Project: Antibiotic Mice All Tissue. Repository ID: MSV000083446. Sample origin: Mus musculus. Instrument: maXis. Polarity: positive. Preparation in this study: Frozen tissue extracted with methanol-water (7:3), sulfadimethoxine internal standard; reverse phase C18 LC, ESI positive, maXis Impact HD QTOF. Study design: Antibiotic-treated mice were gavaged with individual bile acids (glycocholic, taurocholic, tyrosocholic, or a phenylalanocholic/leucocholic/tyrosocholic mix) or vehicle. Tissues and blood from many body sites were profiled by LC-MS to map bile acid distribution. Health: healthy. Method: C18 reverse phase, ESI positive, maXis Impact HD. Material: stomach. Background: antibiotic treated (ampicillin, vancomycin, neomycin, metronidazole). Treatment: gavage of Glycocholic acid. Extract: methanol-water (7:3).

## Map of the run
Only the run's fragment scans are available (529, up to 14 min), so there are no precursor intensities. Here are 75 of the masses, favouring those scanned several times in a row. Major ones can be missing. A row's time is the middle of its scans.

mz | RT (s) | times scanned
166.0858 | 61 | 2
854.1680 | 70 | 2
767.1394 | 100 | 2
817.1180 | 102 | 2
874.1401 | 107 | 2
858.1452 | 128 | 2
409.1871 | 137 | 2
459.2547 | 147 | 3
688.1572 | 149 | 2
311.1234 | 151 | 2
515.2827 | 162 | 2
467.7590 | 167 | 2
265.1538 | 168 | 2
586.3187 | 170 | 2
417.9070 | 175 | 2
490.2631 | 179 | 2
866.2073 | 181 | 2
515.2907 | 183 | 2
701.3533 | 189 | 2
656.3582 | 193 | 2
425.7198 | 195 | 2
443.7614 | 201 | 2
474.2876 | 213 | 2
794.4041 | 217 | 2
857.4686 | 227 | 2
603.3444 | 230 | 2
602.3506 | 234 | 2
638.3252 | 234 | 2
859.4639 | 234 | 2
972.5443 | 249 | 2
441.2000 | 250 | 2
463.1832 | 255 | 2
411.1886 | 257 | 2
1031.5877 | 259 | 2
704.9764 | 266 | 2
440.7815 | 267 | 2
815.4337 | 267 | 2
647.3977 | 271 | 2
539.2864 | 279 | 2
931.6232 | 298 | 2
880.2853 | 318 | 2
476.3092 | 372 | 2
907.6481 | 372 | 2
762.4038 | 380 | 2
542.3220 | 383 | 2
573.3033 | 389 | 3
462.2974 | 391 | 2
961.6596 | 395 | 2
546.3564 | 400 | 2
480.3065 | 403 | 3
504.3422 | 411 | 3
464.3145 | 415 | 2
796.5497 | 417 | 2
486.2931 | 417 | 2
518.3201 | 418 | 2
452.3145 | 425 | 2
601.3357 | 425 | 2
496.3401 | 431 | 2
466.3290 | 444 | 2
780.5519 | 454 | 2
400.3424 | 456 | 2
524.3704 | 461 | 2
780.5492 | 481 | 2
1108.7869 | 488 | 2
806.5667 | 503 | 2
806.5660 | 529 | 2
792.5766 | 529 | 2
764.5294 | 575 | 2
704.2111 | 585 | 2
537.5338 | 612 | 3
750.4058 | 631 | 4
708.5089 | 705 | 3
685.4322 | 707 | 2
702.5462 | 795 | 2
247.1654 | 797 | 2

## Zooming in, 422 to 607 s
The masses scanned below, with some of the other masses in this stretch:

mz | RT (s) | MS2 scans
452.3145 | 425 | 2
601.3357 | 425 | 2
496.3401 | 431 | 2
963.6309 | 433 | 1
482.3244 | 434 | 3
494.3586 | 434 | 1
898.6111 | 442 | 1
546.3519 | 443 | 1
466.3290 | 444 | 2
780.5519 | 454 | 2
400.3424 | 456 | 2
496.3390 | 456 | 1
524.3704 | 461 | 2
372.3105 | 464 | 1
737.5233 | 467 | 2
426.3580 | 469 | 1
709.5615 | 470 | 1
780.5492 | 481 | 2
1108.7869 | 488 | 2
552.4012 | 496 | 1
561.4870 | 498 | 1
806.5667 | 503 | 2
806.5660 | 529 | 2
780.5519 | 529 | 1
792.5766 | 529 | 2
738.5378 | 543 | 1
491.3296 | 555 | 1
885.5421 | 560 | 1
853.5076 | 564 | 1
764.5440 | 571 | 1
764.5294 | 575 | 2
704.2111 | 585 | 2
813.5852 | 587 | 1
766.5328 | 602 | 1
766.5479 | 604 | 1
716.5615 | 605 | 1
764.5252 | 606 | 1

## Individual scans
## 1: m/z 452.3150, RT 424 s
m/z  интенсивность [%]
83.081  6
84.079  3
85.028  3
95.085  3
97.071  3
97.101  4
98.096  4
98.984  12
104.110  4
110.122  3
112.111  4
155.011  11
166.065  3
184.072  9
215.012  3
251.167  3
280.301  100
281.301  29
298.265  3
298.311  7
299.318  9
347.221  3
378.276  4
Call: The ion is C22H47NO6P+.

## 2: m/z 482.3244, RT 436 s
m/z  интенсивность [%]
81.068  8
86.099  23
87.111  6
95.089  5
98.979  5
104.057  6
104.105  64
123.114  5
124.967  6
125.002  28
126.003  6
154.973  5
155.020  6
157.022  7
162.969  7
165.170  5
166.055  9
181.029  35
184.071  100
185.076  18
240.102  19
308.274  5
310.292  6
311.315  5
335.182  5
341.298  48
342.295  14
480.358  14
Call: Best ion formula, uncertain: C23H49NO7P+. Another ion of the same compound would help confirm this.

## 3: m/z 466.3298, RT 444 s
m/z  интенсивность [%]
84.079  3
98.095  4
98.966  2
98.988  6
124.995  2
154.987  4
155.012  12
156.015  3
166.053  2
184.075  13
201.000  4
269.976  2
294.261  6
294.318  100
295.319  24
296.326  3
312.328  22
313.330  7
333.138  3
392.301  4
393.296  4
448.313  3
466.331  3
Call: The ion is C23H49NO6P+. A better scan would help confirm this.

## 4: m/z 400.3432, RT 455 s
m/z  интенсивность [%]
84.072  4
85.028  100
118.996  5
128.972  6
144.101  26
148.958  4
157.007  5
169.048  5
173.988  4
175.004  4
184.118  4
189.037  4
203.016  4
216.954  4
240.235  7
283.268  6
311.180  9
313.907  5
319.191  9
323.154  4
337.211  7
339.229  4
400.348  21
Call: The ion is C23H46NO4+. A better scan would help confirm this.
Peaks: 144.101 C7H14NO2+; 85.028 C4H5O2+

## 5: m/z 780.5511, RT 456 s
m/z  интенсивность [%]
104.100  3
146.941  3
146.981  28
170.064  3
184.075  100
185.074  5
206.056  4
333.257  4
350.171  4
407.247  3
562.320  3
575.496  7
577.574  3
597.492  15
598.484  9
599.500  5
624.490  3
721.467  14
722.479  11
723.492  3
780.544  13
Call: Best ion formula, uncertain: C42H80NNaO8P+. Class: Glycerophospholipids.
Peaks: 780.544 C42H80NNaO8P+ (precursor); 146.981 C2H5NaO4P+

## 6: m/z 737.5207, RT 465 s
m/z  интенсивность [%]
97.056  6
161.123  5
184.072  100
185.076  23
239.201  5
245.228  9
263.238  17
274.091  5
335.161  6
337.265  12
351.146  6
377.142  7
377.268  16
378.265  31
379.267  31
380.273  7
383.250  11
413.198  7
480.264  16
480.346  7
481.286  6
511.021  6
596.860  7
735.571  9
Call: Tentatively the lipid SM 36:6;O3 (C41H73N2O7P, [M+H]+). A better scan would help confirm this.
Peaks: 480.264 C26H41O6P+•; 377.268 C23H37O4+; 239.201 C15H27O2+; 184.072 C5H15NO4P+

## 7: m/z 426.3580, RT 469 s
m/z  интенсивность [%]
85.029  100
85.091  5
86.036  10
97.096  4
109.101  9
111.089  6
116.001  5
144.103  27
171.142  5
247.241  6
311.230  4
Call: The ion is C25H48NO4+. Class: Fatty Acyls.
Peaks: 247.241 C18H31+ (loss of C7H17NO4); 109.101 C8H13+; 85.029 C4H5O2+

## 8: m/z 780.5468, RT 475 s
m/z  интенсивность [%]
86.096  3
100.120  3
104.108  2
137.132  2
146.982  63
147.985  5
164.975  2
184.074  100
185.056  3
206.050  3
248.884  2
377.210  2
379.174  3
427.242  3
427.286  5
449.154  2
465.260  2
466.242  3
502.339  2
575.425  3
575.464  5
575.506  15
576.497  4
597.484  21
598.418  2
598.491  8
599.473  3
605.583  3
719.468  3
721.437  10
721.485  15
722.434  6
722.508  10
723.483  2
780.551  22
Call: Best ion formula, uncertain: C42H80NNaO8P+. Class: Glycerophospholipids.
Peaks: 780.551 C42H80NNaO8P+ (precursor); 598.491 C33H70NNaO4P+ (loss of C9H10O4); 575.506 C40H65NO+•; 146.982 C2H5NaO4P+

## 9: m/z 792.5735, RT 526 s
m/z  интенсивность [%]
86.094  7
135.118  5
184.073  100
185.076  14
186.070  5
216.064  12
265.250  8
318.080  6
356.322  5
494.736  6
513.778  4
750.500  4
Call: Probably PC 34:1;O2, C42H82NO10P, as [M+H]+.
Peaks: 216.064 C12H10NO3+; 184.073 C5H15NO4P+

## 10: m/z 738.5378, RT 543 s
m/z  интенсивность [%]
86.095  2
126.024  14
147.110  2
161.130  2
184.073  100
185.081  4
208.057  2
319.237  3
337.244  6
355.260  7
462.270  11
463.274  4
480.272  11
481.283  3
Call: Level 3: PC O-34:5 | C42H76NO7P | [M+H]+.
Peaks: 355.260 C17H40O5P+; 184.073 C5H15NO4P+

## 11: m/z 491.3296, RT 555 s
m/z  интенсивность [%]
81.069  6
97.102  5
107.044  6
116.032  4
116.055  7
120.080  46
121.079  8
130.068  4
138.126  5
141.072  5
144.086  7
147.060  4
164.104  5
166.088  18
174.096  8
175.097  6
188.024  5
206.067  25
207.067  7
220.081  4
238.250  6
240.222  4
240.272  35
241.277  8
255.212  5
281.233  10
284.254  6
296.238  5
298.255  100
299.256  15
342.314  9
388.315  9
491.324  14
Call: Likely formula C28H46N2O3S ([M+H]+, ion C28H47N2O3S+). Class: Carboxylic acids and derivatives.
Candidates for C28H46N2O3S [M+H]+, with the chance of each: CCCCCCCCCCCCCCCC1NC(C(=O)NC(Cc2ccccc2)C(=O)O)CS1 (in silico): 19%; none of these: 81%
Peaks: 491.324 C28H47N2O3S+ (precursor); 342.314 C24H40N+ (loss of C4H7NO3S); 298.255 C18H36NS+ (loss of C10H11NO3); 296.238 C21H30N+ (loss of C7H17NO3S); 206.067 C10H10N2O3+•; 121.079 C4H13N2S+; 120.080 C8H10N+; 107.044 C2H7N2O3+

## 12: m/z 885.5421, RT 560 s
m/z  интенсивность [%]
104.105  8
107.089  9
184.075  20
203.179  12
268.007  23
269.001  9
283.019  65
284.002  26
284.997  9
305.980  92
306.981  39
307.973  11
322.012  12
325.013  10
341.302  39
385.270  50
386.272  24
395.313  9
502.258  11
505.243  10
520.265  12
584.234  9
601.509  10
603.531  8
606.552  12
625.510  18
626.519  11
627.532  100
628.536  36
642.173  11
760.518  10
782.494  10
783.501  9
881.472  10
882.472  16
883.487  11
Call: Best ion formula, uncertain: C47H82O13P+. Another ion of the same compound would help confirm this.
Peaks: 627.532 C41H71O4+; 603.531 C39H71O4+; 505.243 C27H37O9+; 395.313 C24H43O4+; 385.270 C18H42O6P+; 341.302 C21H41O3+; 283.019 C8H12O9P+; 203.179 C15H23+

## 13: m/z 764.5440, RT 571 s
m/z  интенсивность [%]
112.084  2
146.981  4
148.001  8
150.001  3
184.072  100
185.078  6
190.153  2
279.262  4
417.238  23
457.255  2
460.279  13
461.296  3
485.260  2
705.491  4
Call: Probably PS 34:0, C40H78NO10P, as [M+H]+.
Peaks: 417.238 C21H38O6P+; 184.072 C5H15NO4P+

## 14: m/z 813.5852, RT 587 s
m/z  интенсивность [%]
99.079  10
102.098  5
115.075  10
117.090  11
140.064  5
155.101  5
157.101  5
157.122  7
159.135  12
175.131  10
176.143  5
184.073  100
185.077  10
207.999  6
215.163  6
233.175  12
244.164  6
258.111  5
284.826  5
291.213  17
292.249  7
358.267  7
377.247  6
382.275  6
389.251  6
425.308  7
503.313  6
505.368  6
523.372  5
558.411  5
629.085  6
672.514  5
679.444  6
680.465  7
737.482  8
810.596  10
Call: Fragments with one fitting formula: 157.101 C12H13+, 115.075 C6H11O2+.

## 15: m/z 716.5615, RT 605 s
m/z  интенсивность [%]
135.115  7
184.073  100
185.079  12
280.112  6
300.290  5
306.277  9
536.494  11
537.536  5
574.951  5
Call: ether phosphatidylcholine; PC O-32:2; C40H78NO7P; [M+H]+. Only the total of carbons and double bonds is known.
Peaks: 537.536 C39H69+; 306.277 C20H36NO+; 300.290 C18H38NO2+; 185.079 C9H13O4+; 184.073 C5H15NO4P+

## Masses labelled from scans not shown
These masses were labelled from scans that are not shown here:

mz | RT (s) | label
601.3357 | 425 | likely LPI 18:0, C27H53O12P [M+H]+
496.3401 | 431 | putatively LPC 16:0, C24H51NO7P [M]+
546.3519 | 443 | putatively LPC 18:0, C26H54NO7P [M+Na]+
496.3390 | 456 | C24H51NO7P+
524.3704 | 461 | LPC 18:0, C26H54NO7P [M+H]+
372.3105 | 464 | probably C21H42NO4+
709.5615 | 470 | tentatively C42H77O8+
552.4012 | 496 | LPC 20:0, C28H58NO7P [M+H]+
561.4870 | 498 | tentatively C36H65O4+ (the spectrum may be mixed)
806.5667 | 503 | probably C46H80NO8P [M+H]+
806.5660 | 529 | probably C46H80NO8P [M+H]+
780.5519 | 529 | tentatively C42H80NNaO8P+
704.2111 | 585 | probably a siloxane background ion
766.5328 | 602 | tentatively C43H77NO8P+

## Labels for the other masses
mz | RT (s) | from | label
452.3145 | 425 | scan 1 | probably C22H47NO6P+
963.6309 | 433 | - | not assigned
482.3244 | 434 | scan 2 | tentatively C23H49NO7P+
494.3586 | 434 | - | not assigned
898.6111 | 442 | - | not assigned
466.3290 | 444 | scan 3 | probably C23H49NO6P+
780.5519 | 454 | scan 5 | tentatively C42H80NNaO8P+
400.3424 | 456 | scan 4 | probably C23H46NO4+
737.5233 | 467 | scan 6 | tentatively SM 36:6;O3, C41H73N2O7P [M+H]+
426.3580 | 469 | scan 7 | C25H48NO4+
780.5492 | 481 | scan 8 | tentatively C42H80NNaO8P+
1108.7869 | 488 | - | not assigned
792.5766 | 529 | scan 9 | likely PC 34:1;O2, C42H82NO10P [M+H]+
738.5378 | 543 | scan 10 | PC O-34:5, C42H76NO7P [M+H]+
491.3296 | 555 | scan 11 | probably C28H46N2O3S [M+H]+
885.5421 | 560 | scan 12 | tentatively C47H82O13P+
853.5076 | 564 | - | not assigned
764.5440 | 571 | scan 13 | likely PS 34:0, C40H78NO10P [M+H]+
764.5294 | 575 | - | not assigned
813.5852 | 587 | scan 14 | not assigned
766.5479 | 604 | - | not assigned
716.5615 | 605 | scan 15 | PC O-32:2, C40H78NO7P [M+H]+
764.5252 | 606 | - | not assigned